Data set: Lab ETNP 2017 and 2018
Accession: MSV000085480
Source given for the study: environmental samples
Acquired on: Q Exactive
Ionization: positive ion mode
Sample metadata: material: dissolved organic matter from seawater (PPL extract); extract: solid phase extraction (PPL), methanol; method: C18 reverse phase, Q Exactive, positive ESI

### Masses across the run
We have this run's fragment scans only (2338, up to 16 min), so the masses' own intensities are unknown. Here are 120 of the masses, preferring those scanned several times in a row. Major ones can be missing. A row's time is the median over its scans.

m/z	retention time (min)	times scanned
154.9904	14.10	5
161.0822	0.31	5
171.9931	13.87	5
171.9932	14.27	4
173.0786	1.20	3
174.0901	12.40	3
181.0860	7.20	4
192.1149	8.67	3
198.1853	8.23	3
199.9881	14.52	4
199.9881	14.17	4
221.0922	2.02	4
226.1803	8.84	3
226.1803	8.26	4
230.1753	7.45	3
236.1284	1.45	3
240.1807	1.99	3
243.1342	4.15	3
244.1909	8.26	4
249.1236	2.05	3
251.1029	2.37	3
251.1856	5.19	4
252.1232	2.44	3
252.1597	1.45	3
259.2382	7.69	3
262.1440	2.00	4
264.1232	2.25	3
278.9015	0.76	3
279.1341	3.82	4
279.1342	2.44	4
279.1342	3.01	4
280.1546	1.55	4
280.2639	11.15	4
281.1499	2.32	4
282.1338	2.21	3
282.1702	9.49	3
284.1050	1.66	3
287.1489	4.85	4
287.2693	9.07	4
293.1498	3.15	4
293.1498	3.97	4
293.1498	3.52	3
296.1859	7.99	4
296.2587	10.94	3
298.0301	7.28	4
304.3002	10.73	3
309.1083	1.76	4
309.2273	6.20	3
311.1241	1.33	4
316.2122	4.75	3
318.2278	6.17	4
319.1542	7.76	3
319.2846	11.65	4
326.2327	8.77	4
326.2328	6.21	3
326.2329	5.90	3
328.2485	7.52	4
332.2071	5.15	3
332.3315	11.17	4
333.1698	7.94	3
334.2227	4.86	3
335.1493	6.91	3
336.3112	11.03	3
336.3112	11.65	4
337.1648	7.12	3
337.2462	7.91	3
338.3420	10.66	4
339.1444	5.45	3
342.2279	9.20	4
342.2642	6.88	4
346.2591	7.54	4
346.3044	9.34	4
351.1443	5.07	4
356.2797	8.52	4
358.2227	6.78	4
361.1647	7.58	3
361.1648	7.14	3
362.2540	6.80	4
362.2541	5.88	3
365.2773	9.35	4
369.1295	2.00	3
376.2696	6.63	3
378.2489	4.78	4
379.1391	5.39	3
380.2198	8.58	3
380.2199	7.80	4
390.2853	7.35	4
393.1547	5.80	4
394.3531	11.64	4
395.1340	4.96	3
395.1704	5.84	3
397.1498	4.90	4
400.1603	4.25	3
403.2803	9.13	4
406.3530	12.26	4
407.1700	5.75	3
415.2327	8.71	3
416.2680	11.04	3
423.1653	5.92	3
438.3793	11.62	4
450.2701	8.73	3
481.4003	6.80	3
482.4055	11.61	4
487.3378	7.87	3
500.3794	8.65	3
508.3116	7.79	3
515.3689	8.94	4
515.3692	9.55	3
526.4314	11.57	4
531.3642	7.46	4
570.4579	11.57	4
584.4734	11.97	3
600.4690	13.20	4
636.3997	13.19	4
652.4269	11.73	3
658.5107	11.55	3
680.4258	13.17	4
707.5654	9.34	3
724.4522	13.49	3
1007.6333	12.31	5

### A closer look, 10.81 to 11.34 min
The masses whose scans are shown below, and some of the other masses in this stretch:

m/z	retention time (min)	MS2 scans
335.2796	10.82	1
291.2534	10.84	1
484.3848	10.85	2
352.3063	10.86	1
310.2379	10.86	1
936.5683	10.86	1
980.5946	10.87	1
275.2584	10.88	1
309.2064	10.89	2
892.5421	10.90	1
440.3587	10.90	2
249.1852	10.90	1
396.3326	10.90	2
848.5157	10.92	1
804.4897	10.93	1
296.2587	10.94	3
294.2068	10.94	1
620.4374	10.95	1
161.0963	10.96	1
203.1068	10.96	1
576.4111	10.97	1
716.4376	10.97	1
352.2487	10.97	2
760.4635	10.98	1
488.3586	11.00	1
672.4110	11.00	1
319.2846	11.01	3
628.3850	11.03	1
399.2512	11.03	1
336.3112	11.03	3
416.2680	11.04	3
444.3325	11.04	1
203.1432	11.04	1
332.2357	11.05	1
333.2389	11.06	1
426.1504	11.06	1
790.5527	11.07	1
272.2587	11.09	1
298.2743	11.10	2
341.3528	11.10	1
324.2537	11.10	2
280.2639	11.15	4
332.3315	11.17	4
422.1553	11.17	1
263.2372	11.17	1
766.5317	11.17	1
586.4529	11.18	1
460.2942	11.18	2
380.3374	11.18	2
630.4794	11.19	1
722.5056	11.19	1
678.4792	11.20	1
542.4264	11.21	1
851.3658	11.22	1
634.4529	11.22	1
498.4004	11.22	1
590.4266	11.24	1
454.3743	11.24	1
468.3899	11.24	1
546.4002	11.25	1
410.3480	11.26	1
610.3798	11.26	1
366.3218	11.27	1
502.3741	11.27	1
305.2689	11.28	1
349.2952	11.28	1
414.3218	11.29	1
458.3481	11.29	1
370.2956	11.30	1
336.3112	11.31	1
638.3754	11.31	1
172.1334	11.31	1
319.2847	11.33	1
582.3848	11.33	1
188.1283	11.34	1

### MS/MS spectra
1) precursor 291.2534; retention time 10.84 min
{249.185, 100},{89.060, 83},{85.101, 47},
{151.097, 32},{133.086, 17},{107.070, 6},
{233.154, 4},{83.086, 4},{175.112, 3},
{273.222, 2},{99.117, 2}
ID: Likely formula C16H34O4 ([M+H]+, ion C16H35O4+). (p = 0.94). Class: Organooxygen compounds.
Assigned peaks:
  151.097: C6H15O4+ (C10H20 lost)
  107.070: C4H11O3+ (C12H24O lost)
  85.101: C6H13+

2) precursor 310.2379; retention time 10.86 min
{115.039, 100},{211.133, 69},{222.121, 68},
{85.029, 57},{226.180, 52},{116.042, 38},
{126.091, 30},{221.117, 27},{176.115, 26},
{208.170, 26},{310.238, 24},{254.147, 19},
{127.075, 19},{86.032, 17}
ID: Likely formula C18H31NO3 ([M+H]+, ion C18H32NO3+). (p = 0.90).
Assigned peaks:
  310.238: precursor
  226.180: C13H24NO2+ (C5H8O lost)
  211.133: C12H19O3+ (C6H13N lost)
  208.170: C13H22NO+ (C5H10O2 lost)
  127.075: C7H11O2+ (C11H21NO lost)
  126.091: C7H12NO+ (C11H20O2 lost)
  115.039: C5H7O3+ (C13H25N lost)
  85.029: C4H5O2+

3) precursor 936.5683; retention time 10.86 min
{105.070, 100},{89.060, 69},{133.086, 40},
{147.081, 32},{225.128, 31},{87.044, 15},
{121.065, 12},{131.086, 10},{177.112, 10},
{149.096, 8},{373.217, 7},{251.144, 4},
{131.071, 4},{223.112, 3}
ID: Ion formula probably C50H82NO15+. (p = 0.53).
Assigned peaks:
  373.217: C26H29O2+
  251.144: C18H19O+
  225.128: C16H17O+
  177.112: C8H17O4+
  149.096: C10H13O+
  147.081: C10H11O+
  133.086: C6H13O3+
  131.086: C10H11+
  131.071: C6H11O3+
  121.065: C8H9O+
  105.070: C8H9+
  89.060: C4H9O2+
  87.044: C4H7O2+

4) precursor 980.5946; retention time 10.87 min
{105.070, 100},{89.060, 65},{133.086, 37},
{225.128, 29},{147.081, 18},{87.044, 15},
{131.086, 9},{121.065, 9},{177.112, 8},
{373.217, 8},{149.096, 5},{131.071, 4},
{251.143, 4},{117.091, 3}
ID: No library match. No formula scored well. By mass alone: 133.086 C6H13O3+, 131.086 C10H11+, 121.065 C8H9O+, 105.070 C8H9+, 89.060 C4H9O2+, 87.044 C4H7O2+. Possible markers: 133.086 (polyethylene glycol unit), 89.060 (polyethylene glycol unit).

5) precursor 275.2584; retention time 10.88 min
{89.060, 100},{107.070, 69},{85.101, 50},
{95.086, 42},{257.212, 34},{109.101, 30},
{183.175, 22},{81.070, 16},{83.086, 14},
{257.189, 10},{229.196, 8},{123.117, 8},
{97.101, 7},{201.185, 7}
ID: Likely formula C16H34O3 ([M+H]+, ion C16H35O3+). (p = 0.93).
Assigned peaks:
  201.185: C12H25O2+ (C4H10O lost)
  123.117: C9H15+
  109.101: C8H13+
  107.070: C4H11O3+ (C12H24 lost)
  97.101: C7H13+
  95.086: C7H11+
  85.101: C6H13+ (C10H22O3 lost)
  83.086: C6H11+
  81.070: C6H9+

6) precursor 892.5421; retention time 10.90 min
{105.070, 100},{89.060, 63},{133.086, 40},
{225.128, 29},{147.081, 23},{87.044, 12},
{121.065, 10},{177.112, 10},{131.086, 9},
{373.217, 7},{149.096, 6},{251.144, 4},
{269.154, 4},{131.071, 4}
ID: Likely formula C48H74O14 ([M+NH4]+, ion C48H78NO14+). (p = 0.94). Class: Benzene and substituted derivatives.
Assigned peaks:
  373.217: C26H29O2+
  251.144: C18H19O+
  225.128: C16H17O+
  149.096: C10H13O+
  147.081: C10H11O+
  131.086: C10H11+
  121.065: C8H9O+
  105.070: C8H9+
  87.044: C4H7O2+

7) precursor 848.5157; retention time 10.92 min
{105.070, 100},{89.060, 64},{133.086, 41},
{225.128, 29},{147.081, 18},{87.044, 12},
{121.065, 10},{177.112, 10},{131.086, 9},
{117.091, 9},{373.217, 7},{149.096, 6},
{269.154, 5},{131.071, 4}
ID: Likely formula C46H70O13 ([M+NH4]+, ion C46H74NO13+). (p = 0.71).
Candidates for C46H70O13 [M+NH4]+, with the chance of each:
  CC(OCCOCCOCCOCCOCCOCCOCCOCCOCCOCCOCCOCCOc1ccc(C(C)c2ccccc2)cc1)c1ccccc1 (in silico) 11%
  none of these 89%
Assigned peaks:
  373.217: C26H29O2+
  269.154: C18H21O2+
  225.128: C16H17O+
  149.096: C10H13O+
  147.081: C10H11O+
  131.086: C10H11+
  131.071: C6H11O3+
  121.065: C8H9O+
  117.091: C6H13O2+
  105.070: C8H9+
  87.044: C4H7O2+

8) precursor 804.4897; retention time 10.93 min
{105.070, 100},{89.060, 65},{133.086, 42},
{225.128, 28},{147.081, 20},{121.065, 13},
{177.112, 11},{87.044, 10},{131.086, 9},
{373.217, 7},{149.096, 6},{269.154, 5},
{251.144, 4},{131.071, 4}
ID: Likely formula C44H66O12 ([M+NH4]+, ion C44H70NO12+). (p = 0.72).
Assigned peaks:
  373.217: C26H29O2+
  269.154: C18H21O2+
  251.144: C18H19O+
  225.128: C16H17O+
  149.096: C10H13O+
  147.081: C10H11O+
  131.086: C10H11+
  121.065: C8H9O+
  105.070: C8H9+
  87.044: C4H7O2+

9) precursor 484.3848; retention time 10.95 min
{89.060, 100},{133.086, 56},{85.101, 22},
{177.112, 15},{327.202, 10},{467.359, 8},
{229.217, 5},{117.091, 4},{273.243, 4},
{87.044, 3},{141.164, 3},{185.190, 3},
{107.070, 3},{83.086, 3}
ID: Tentatively CCCCCCCCCCOCCOCCOCCOCCOCCOCCOCCO or a related isomer (C24H50O8, [M+NH4]+). (p = 0.66). Class: Organooxygen compounds.
Assigned peaks:
  467.359: C24H51O8+ (NH3 lost)
  327.202: C14H31O8+ (C10H23N lost)
  229.217: C14H29O2+
  177.112: C8H17O4+
  133.086: C6H13O3+
  117.091: C6H13O2+
  89.060: C4H9O2+
  85.101: C6H13+

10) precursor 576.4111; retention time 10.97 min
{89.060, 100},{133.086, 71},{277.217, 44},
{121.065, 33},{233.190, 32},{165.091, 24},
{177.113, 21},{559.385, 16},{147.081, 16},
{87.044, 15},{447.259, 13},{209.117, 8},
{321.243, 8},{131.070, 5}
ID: Tentatively Anapoe-X-114, CC(C)(C)CC(C)(C)c1ccc(OCCOCCOCCOCCOCCOCCOCCOCCO)cc1 (C30H54O9, [M+NH4]+). (p = 0.53).
Candidates for C30H54O9 [M+NH4]+, with the chance of each:
  Anapoe-X-114, CC(C)(C)CC(C)(C)c1ccc(OCCOCCOCCOCCOCCOCCOCCOCCO)cc1 53%
  CCCCCCCCc1ccc(OCCOCCOCCOCCOCCOCCOCCOCCO)cc1 11%
  none of these 36%
Assigned peaks:
  559.385: C30H55O9+ (NH3 lost)
  447.259: C22H39O9+ (C8H19N lost)
  277.217: C18H29O2+
  233.190: C16H25O+
  209.117: C12H17O3+
  177.113: C8H17O4+
  165.091: C10H13O2+
  147.081: C10H11O+
  133.086: C6H13O3+
  131.070: C6H11O3+
  121.065: C8H9O+
  89.060: C4H9O2+
  87.044: C4H7O2+

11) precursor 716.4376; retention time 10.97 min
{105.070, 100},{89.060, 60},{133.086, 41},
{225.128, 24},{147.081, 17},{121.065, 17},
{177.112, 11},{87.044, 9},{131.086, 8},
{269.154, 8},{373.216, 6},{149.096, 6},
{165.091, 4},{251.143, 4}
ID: Ion formula probably C40H62NO10+. (p = 0.57).
Assigned peaks:
  373.216: C26H29O2+
  269.154: C18H21O2+
  225.128: C16H17O+
  165.091: C10H13O2+
  149.096: C10H13O+
  147.081: C10H11O+
  131.086: C10H11+
  121.065: C8H9O+
  105.070: C8H9+
  87.044: C4H7O2+

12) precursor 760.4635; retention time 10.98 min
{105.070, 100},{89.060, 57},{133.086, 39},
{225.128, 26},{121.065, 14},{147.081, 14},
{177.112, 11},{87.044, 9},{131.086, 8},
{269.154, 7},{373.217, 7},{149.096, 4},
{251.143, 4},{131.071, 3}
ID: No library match. No formula scored well. By mass alone: 133.086 C6H13O3+, 131.086 C10H11+, 121.065 C8H9O+, 105.070 C8H9+, 89.060 C4H9O2+, 87.044 C4H7O2+. Possible markers: 133.086 (polyethylene glycol unit), 89.060 (polyethylene glycol unit).

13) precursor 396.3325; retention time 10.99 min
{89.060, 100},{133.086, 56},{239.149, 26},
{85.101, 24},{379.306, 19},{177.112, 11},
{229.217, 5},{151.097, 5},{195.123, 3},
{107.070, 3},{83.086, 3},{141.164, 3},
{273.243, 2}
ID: Tentatively 2-[2-[2-[2-(2-decoxyethoxy)ethoxy]ethoxy]ethoxy]ethanol, CCCCCCCCCCOCCOCCOCCOCCOCCO or a related isomer (C20H42O6, [M+NH4]+). (p = 0.51). Class: Organooxygen compounds.
Assigned peaks:
  379.306: C20H43O6+ (NH3 lost)
  239.149: C10H23O6+ (C10H23N lost)
  177.112: C8H17O4+
  151.097: C6H15O4+
  133.086: C6H13O3+
  89.060: C4H9O2+
  85.101: C6H13+

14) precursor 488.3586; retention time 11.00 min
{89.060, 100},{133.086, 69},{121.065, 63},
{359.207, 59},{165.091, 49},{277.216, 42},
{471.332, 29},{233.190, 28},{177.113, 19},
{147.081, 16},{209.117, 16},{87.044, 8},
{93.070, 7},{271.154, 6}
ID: Likely CC(C)(C)CC(C)(C)c1ccc(OCCOCCOCCOCCOCCOCCO)cc1 (C26H46O7, [M+NH4]+). (p = 0.78). Class: Benzene and substituted derivatives.
Candidates for C26H46O7 [M+NH4]+, with the chance of each:
  CC(C)(C)CC(C)(C)c1ccc(OCCOCCOCCOCCOCCOCCO)cc1 78%
  none of these 22%
Assigned peaks:
  471.332: C26H47O7+ (NH3 lost)
  359.207: C18H31O7+ (*c1ccc(OCCOCCOCCOCCOCCOCCO)cc1)
  271.154: C14H23O5+
  233.190: C16H25O+ (*CCOc1ccc(C(C)(C)CC(C)(C)C)cc1)
  209.117: C12H17O3+
  165.091: C10H13O2+
  147.081: C10H11O+
  121.065: C8H9O+
  93.070: C7H9+
  87.044: C4H7O2+

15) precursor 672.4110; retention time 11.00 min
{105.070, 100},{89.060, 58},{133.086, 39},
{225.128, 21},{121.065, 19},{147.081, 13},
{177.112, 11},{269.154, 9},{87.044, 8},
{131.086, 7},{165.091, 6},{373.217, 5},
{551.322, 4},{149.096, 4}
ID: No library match. Candidate ion formulas, none certain: C38H58NO9+ 0.77. Under C38H58NO9+: fragment formulas: 551.322 C30H47O9+, 269.154 C18H21O2+, 225.128 C16H17O+, 165.091 C10H13O2+, 149.096 C10H13O+, 147.081 C10H11O+, 131.086 C10H11+, 121.065 C8H9O+, 105.070 C8H9+, 87.044 C4H7O2+.

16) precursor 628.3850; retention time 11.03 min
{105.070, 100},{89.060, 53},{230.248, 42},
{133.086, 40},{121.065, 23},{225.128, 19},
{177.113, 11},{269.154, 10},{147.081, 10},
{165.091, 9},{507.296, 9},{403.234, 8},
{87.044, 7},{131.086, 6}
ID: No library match. Candidate ion formulas, none certain: C36H54NO8+ 0.88. Under C36H54NO8+: assigned ions: 507.296 C28H43O8+, 403.234 C20H35O8+, 269.154 C18H21O2+, 230.248 C14H32NO+, 225.128 C16H17O+, 165.091 C10H13O2+, 147.081 C10H11O+, 131.086 C10H11+, 121.065 C8H9O+, 105.070 C8H9+, 87.044 C4H7O2+.

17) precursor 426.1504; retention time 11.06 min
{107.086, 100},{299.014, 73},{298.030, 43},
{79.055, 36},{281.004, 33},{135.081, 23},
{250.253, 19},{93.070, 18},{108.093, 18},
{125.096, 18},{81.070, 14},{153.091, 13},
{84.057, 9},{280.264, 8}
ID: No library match. Candidate ion formulas, none certain: C27H21FNO3+ 0.08. By mass alone: 153.091 C9H13O2+, 135.081 C9H11O+, 125.096 C8H13O+, 107.086 C8H11+, 93.070 C7H9+, 81.070 C6H9+, 79.055 C6H7+.

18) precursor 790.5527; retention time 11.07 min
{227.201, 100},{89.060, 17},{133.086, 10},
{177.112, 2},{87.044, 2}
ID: [M+NH4]+ of C38H76O15; probably CCCCCCCCCCCC(=O)OCCOCCOCCOCCOCCOCCOCCOCCOCCOCCOCCOCCOCCO or a near isomer. (p = 0.73). Class: Fatty Acyls.
Assigned peaks:
  227.201: C14H27O2+
  133.086: C6H13O3+
  89.060: C4H9O2+

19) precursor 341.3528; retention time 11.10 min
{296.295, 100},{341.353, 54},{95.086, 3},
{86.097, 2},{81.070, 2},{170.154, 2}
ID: Tentatively N-[3-(dimethylamino)propyl]hexadecanamide, CCCCCCCCCCCCCCCC(=O)NCCCN(C)C or a related isomer (C21H44N2O, [M+H]+). (p = 0.69). Class: Fatty Acyls.
Assigned peaks:
  341.353: precursor
  296.295: C19H38NO+ (C2H7N lost)

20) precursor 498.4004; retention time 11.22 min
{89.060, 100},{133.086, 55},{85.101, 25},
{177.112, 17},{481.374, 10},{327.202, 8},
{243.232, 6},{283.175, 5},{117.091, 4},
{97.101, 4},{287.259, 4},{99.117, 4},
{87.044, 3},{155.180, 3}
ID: Tentatively CCCCCCCCCCCOCCOCCOCCOCCOCCOCCOCCO or a related isomer (C25H52O8, [M+NH4]+). (p = 0.56). Class: Organooxygen compounds.
Assigned peaks:
  481.374: C25H53O8+ (NH3 lost)
  327.202: C14H31O8+ (C11H25N lost)
  283.175: C12H27O7+
  243.232: C15H31O2+
  177.112: C8H17O4+
  133.086: C6H13O3+
  117.091: C6H13O2+
  89.060: C4H9O2+
  85.101: C6H13+

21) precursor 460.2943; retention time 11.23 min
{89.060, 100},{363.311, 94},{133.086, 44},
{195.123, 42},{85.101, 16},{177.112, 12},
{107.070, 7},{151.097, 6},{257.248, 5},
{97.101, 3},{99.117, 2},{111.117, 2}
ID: [M+NH4]+ of C20H42O8S; probably CCCCCCCCCCCCOCCOCCOCCOCCOS(=O)(=O)O or a near isomer. (p = 0.75). Class: Organic sulfuric acids and derivatives.
Assigned peaks:
  363.311: C20H43O5+ (H3NO3S lost)
  257.248: C16H33O2+
  195.123: C8H19O5+
  177.112: C8H17O4+
  151.097: C6H15O4+
  133.086: C6H13O3+
  107.070: C4H11O3+
  89.060: C4H9O2+
  85.101: C6H13+

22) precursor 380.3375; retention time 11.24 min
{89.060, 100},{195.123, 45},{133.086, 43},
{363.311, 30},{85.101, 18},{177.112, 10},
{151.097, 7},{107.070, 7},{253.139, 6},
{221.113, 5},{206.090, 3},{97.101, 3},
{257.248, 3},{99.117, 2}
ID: [M+NH4]+ of C20H42O5; probably 3,6,9,12-Tetraoxatetracosan-1-ol, CCCCCCCCCCCCOCCOCCOCCOCCO or a near isomer. (p = 0.83). Class: Organooxygen compounds.
Assigned peaks:
  363.311: C20H43O5+ (NH3 lost)
  195.123: C8H19O5+ (C12H27N lost)
  151.097: C6H15O4+
  107.070: C4H11O3+
  85.101: C6H13+

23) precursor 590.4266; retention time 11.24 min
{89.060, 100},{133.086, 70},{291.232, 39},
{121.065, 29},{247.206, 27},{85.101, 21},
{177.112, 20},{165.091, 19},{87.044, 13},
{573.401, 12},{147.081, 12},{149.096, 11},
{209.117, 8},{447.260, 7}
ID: Tentatively CCCCCCCCCc1ccc(OCCOCCOCCOCCOCCOCCOCCOCCO)cc1 or a related isomer (C31H56O9, [M+NH4]+). (p = 0.52). Class: Phenol ethers.
Candidates for C31H56O9 [M+NH4]+, with the chance of each:
  CCCCCCCCCc1ccc(OCCOCCOCCOCCOCCOCCOCCOCCO)cc1 30%
  CCCCCCC(C)(C)c1ccc(OCCOCCOCCOCCOCCOCCOCCOCCO)cc1 20%
  none of these 50%
Assigned peaks:
  573.401: C31H57O9+ (NH3 lost)
  447.260: C22H39O9+ (C9H21N lost)
  291.232: C19H31O2+
  247.206: C17H27O+
  209.117: C12H17O3+
  165.091: C10H13O2+
  149.096: C10H13O+
  147.081: C10H11O+
  121.065: C8H9O+
  87.044: C4H7O2+
  85.101: C6H13+

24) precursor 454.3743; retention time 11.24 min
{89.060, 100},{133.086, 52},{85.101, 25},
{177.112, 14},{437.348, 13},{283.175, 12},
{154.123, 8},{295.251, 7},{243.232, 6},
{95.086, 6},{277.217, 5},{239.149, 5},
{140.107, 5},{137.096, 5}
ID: Tentatively CCCCCCCCCCCOCCOCCOCCOCCOCCOCCO or a related isomer (C23H48O7, [M+NH4]+). (p = 0.64). Class: Organooxygen compounds.
Assigned peaks:
  437.348: C23H49O7+ (NH3 lost)
  283.175: C12H27O7+ (C11H25N lost)
  243.232: C15H31O2+
  239.149: C10H23O6+
  177.112: C8H17O4+
  154.123: C9H16NO+
  137.096: C9H13O+
  133.086: C6H13O3+
  95.086: C7H11+
  89.060: C4H9O2+
  85.101: C6H13+

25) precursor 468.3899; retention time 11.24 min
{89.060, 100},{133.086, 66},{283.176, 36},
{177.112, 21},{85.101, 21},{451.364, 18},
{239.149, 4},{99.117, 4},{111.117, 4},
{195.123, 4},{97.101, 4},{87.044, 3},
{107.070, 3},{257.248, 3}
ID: Likely formula C24H50O7 ([M+NH4]+, ion C24H54NO7+). (p = 0.83). Class: Organooxygen compounds.
Candidates for C24H50O7 [M+NH4]+, with the chance of each:
  Hexaethylene glycol monododecyl ether, CCCCCCCCCCCCOCCOCCOCCOCCOCCOCCO 38%
  CCCCCCCCCCC(C)OCCOCCOCCOCCOCCOCCO (in silico) 5%
  none of these 57%
Assigned peaks:
  451.364: C24H51O7+ (NH3 lost)
  283.176: C12H27O7+ (C12H27N lost)
  85.101: C6H13+

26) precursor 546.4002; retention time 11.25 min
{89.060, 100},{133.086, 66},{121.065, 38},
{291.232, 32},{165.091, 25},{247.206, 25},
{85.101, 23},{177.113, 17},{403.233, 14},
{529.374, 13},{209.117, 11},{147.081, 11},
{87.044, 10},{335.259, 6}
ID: Tentatively CCCCCCCCCc1ccc(OCCOCCOCCOCCOCCOCCOCCO)cc1 or a related isomer (C29H52O8, [M+NH4]+). (p = 0.52). Class: Benzene and substituted derivatives.
Candidates for C29H52O8 [M+NH4]+, with the chance of each:
  CCCCCCCCCc1ccc(OCCOCCOCCOCCOCCOCCOCCO)cc1 22%
  CCCCCCC(C)(C)c1ccc(OCCOCCOCCOCCOCCOCCOCCO)cc1 18%
  none of these 60%
Assigned peaks:
  529.374: C29H53O8+ (NH3 lost)
  403.233: C20H35O8+ (C9H21N lost)
  291.232: C19H31O2+
  247.206: C17H27O+
  209.117: C12H17O3+
  165.091: C10H13O2+
  147.081: C10H11O+
  121.065: C8H9O+
  87.044: C4H7O2+
  85.101: C6H13+

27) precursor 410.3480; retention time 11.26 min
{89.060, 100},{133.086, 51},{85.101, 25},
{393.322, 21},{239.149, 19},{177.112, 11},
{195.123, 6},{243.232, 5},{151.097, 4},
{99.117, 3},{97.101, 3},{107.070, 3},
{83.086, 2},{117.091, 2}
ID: Tentatively 2-[2-[2-[2-(2-undecoxyethoxy)ethoxy]ethoxy]ethoxy]ethanol, CCCCCCCCCCCOCCOCCOCCOCCOCCO or a related isomer (C21H44O6, [M+NH4]+). (p = 0.66). Class: Organooxygen compounds.
Assigned peaks:
  393.322: C21H45O6+ (NH3 lost)
  239.149: C10H23O6+ (C11H25N lost)
  195.123: C8H19O5+
  151.097: C6H15O4+
  85.101: C6H13+

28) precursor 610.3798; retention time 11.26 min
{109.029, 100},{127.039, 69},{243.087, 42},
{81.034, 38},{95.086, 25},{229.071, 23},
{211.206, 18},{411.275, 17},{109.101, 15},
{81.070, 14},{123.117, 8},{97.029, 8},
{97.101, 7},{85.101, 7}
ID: Likely formula C29H52O12 ([M+NH4]+, ion C29H56NO12+). (p = 0.97). Class: Saccharolipids.
Assigned peaks:
  243.087: C11H15O6+
  229.071: C10H13O6+
  211.206: C14H27O+
  127.039: C6H7O3+
  123.117: C9H15+
  109.101: C8H13+
  109.029: C6H5O2+
  97.101: C7H13+
  97.029: C5H5O2+
  95.086: C7H11+
  85.101: C6H13+
  81.070: C6H9+
  81.034: C5H5O+

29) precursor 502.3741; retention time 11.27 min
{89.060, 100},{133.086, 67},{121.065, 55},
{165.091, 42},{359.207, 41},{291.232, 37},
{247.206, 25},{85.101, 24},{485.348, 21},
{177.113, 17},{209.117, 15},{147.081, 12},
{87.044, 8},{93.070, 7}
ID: Likely formula C27H48O7 ([M+NH4]+, ion C27H52NO7+). (p = 1.00). Class: Benzene and substituted derivatives.
Candidates for C27H48O7 [M+NH4]+, with the chance of each:
  CCCCCCC(C)(C)c1ccc(OCCOCCOCCOCCOCCOCCO)cc1 21%
  CCCCCCCCCc1ccc(OCCOCCOCCOCCOCCOCCO)cc1 14%
  none of these 65%
Assigned peaks:
  485.348: C27H49O7+ (NH3 lost)
  359.207: C18H31O7+ (C9H21N lost)
  247.206: C17H27O+
  209.117: C12H17O3+
  165.091: C10H13O2+
  147.081: C10H11O+
  121.065: C8H9O+
  93.070: C7H9+
  87.044: C4H7O2+
  85.101: C6H13+

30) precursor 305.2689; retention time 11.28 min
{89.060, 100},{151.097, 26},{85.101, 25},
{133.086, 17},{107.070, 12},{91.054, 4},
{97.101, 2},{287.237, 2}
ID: [M+H]+ of C17H36O4; probably 2-[2-(2-undecoxyethoxy)ethoxy]ethanol, CCCCCCCCCCCOCCOCCOCCO or a near isomer. (p = 0.71). Class: Organooxygen compounds.
Assigned peaks:
  151.097: C6H15O4+ (C11H22 lost)
  107.070: C4H11O3+ (C13H26O lost)
  85.101: C6H13+

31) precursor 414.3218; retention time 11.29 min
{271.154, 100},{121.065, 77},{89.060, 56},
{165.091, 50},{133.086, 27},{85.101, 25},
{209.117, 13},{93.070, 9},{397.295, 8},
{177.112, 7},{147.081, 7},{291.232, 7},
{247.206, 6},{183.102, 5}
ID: Likely formula C23H40O5 ([M+NH4]+, ion C23H44NO5+). (p = 1.00).
Assigned peaks:
  397.295: C23H41O5+ (NH3 lost)
  271.154: C14H23O5+ (C9H21N lost)
  209.117: C12H17O3+
  183.102: C10H15O3+
  165.091: C10H13O2+
  147.081: C10H11O+
  121.065: C8H9O+
  93.070: C7H9+
  85.101: C6H13+

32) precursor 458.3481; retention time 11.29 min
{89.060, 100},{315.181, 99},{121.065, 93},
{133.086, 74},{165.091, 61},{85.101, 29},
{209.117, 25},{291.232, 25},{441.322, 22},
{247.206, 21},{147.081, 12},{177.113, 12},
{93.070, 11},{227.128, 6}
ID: Likely formula C25H44O6 ([M+NH4]+, ion C25H48NO6+). (p = 1.00). Class: Benzene and substituted derivatives.
Candidates for C25H44O6 [M+NH4]+, with the chance of each:
  CCCCCCC(C)(C)c1ccc(OCCOCCOCCOCCOCCO)cc1 28%
  CCCCCCCCCc1ccc(OCCOCCOCCOCCOCCO)cc1 14%
  none of these 58%
Assigned peaks:
  441.322: C25H45O6+ (NH3 lost)
  315.181: C16H27O6+ (C9H21N lost)
  247.206: C17H27O+
  227.128: C12H19O4+
  209.117: C12H17O3+
  165.091: C10H13O2+
  147.081: C10H11O+
  121.065: C8H9O+
  93.070: C7H9+
  85.101: C6H13+

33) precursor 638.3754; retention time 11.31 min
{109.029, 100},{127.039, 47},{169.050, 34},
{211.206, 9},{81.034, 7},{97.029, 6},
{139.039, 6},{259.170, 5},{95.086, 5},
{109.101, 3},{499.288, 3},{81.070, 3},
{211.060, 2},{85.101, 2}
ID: [M+NH4]+ of C30H52O13; probably CCCCCCCCCCCCCC(=O)OC1C(OC(C)=O)C(COC(C)=O)OC(OCC(O)C(O)CO)C1OC(C)=O or a near isomer. (p = 0.72). Class: Saccharolipids.
Assigned peaks:
  259.170: C17H23O2+
  211.206: C14H27O+
  169.050: C8H9O4+
  139.039: C7H7O3+
  127.039: C6H7O3+
  109.029: C6H5O2+
  97.029: C5H5O2+
  95.086: C7H11+
  81.034: C5H5O+

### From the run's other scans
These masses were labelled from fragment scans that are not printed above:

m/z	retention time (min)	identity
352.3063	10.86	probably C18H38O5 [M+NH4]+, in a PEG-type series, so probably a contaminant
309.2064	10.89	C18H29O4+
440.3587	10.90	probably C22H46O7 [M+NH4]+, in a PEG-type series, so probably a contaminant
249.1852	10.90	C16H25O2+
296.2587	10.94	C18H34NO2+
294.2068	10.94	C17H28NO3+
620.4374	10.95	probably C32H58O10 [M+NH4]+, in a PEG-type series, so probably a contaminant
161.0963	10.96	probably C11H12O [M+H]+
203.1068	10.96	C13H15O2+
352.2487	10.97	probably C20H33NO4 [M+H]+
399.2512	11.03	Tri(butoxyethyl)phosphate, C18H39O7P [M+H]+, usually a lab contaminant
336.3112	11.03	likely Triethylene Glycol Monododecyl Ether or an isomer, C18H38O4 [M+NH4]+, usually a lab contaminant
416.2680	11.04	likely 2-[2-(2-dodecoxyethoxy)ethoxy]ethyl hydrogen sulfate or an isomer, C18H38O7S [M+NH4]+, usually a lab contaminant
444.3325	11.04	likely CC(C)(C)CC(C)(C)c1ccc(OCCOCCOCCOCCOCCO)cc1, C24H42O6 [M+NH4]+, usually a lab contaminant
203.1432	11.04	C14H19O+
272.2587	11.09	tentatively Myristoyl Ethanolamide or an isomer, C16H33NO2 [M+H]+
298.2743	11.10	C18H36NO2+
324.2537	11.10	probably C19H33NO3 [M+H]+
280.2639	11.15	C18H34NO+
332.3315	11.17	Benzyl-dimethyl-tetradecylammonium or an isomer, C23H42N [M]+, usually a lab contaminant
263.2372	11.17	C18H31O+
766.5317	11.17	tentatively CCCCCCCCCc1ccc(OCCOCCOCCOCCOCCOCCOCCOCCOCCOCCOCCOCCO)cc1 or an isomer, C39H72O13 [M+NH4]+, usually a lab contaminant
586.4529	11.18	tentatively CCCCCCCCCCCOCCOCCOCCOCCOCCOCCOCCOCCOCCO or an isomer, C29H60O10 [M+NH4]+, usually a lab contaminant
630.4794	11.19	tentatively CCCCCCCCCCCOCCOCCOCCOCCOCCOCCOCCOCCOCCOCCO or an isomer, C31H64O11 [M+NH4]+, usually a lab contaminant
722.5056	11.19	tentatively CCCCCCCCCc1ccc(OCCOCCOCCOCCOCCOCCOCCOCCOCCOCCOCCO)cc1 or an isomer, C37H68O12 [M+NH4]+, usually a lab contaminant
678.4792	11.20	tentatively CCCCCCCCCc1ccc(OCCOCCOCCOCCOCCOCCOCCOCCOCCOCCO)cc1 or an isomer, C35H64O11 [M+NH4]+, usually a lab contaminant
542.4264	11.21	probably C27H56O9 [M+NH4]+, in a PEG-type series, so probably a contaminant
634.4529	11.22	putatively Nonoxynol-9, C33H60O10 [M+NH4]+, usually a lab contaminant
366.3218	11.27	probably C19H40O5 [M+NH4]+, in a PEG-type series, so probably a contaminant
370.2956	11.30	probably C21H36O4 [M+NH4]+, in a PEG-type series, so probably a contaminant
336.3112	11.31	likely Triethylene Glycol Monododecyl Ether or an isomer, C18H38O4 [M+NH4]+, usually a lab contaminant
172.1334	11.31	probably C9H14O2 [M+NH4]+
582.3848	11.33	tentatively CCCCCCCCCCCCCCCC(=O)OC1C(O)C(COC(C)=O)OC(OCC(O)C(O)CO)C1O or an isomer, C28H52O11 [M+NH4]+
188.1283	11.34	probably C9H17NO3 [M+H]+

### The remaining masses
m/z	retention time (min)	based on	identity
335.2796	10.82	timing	probably [M+H]+ of the molecule that gives 352.3063 (C18H38O5), in a PEG-type series, so probably a contaminant
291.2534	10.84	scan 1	probably C16H34O4 [M+H]+
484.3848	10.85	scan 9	tentatively CCCCCCCCCCOCCOCCOCCOCCOCCOCCOCCO or an isomer, C24H50O8 [M+NH4]+, usually a lab contaminant
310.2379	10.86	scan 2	probably C18H31NO3 [M+H]+
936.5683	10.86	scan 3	tentatively C50H82NO15+, in a PEG-type series, so probably a contaminant
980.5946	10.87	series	likely a PEG-type polymer or detergent, in a series 44.026 Da apart in neutral mass
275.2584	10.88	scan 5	probably C16H34O3 [M+H]+
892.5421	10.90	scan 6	probably C48H74O14 [M+NH4]+, in a PEG-type series, so probably a contaminant
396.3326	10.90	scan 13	tentatively 2-[2-[2-[2-(2-decoxyethoxy)ethoxy]ethoxy]ethoxy]ethanol or an isomer, C20H42O6 [M+NH4]+, usually a lab contaminant
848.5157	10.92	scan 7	probably C46H70O13 [M+NH4]+, in a PEG-type series, so probably a contaminant
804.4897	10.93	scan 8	probably C44H66O12 [M+NH4]+, in a PEG-type series, so probably a contaminant
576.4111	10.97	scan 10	tentatively Anapoe-X-114, C30H54O9 [M+NH4]+, usually a lab contaminant
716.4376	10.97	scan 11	tentatively C40H62NO10+, in a PEG-type series, so probably a contaminant
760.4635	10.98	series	likely a PEG-type polymer or detergent, in a series 44.026 Da apart in neutral mass
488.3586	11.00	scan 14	likely CC(C)(C)CC(C)(C)c1ccc(OCCOCCOCCOCCOCCOCCO)cc1, C26H46O7 [M+NH4]+, usually a lab contaminant
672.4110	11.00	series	likely a PEG-type polymer or detergent, in a series 44.026 Da apart in neutral mass
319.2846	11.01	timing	probably [M+H]+ of the molecule that gives 336.3112 (likely Triethylene Glycol Monododecyl Ether or an isomer), usually a lab contaminant
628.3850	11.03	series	likely a PEG-type polymer or detergent, in a series 44.026 Da apart in neutral mass
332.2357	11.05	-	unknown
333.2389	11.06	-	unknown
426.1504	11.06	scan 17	unknown
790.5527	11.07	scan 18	likely CCCCCCCCCCCC(=O)OCCOCCOCCOCCOCCOCCOCCOCCOCCOCCOCCOCCOCCO or an isomer, C38H76O15 [M+NH4]+, usually a lab contaminant
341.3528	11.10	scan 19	tentatively N-[3-(dimethylamino)propyl]hexadecanamide or an isomer, C21H44N2O [M+H]+, usually a lab contaminant
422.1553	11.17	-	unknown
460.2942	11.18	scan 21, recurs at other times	likely CCCCCCCCCCCCOCCOCCOCCOCCOS(=O)(=O)O or an isomer, C20H42O8S [M+NH4]+, usually a lab contaminant (perhaps background, or a peak's tail)
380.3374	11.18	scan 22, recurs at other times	likely 3,6,9,12-Tetraoxatetracosan-1-ol or an isomer, C20H42O5 [M+NH4]+, usually a lab contaminant (perhaps background, or a peak's tail)
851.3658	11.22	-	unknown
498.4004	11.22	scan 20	tentatively CCCCCCCCCCCOCCOCCOCCOCCOCCOCCOCCO or an isomer, C25H52O8 [M+NH4]+, usually a lab contaminant
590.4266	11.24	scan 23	tentatively CCCCCCCCCc1ccc(OCCOCCOCCOCCOCCOCCOCCOCCO)cc1 or an isomer, C31H56O9 [M+NH4]+, usually a lab contaminant
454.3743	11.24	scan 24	tentatively CCCCCCCCCCCOCCOCCOCCOCCOCCOCCO or an isomer, C23H48O7 [M+NH4]+, usually a lab contaminant
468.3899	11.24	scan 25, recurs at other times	probably C24H50O7 [M+NH4]+ (perhaps background, or a peak's tail)
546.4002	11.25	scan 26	tentatively CCCCCCCCCc1ccc(OCCOCCOCCOCCOCCOCCOCCO)cc1 or an isomer, C29H52O8 [M+NH4]+, usually a lab contaminant
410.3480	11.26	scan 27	tentatively 2-[2-[2-[2-(2-undecoxyethoxy)ethoxy]ethoxy]ethoxy]ethanol or an isomer, C21H44O6 [M+NH4]+, usually a lab contaminant
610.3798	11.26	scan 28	probably C29H52O12 [M+NH4]+
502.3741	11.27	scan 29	probably C27H48O7 [M+NH4]+, in a PEG-type series, so probably a contaminant
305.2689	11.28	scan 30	likely 2-[2-(2-undecoxyethoxy)ethoxy]ethanol or an isomer, C17H36O4 [M+H]+, usually a lab contaminant
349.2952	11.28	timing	probably [M+H]+ of the molecule that gives 366.3218 (C19H40O5), in a PEG-type series, so probably a contaminant
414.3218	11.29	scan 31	probably C23H40O5 [M+NH4]+, in a PEG-type series, so probably a contaminant
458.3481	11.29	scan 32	probably C25H44O6 [M+NH4]+, in a PEG-type series, so probably a contaminant
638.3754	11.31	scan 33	likely CCCCCCCCCCCCCC(=O)OC1C(OC(C)=O)C(COC(C)=O)OC(OCC(O)C(O)CO)C1OC(C)=O or an isomer, C30H52O13 [M+NH4]+
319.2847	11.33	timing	probably [M+H]+ of the molecule that gives 336.3112 (likely Triethylene Glycol Monododecyl Ether or an isomer), usually a lab contaminant

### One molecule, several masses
- At 10.86 min, 2 masses probably come from one molecule, C18H38O5, in a PEG-type series, so probably a contaminant: 352.3063 [M+NH4]+ and 335.2796 [M+H]+.
- At 11.03 min, 2 masses probably come from one molecule, likely Triethylene Glycol Monododecyl Ether or an isomer (C18H38O4), usually a lab contaminant: 336.3112 [M+NH4]+ and 319.2846 [M+H]+.
- At 11.27 min, 2 masses probably come from one molecule, C19H40O5, in a PEG-type series, so probably a contaminant: 366.3218 [M+NH4]+ and 349.2952 [M+H]+.
- At 11.31 min, 2 masses probably come from one molecule, likely Triethylene Glycol Monododecyl Ether or an isomer (C18H38O4), usually a lab contaminant: 336.3112 [M+NH4]+ and 319.2847 [M+H]+.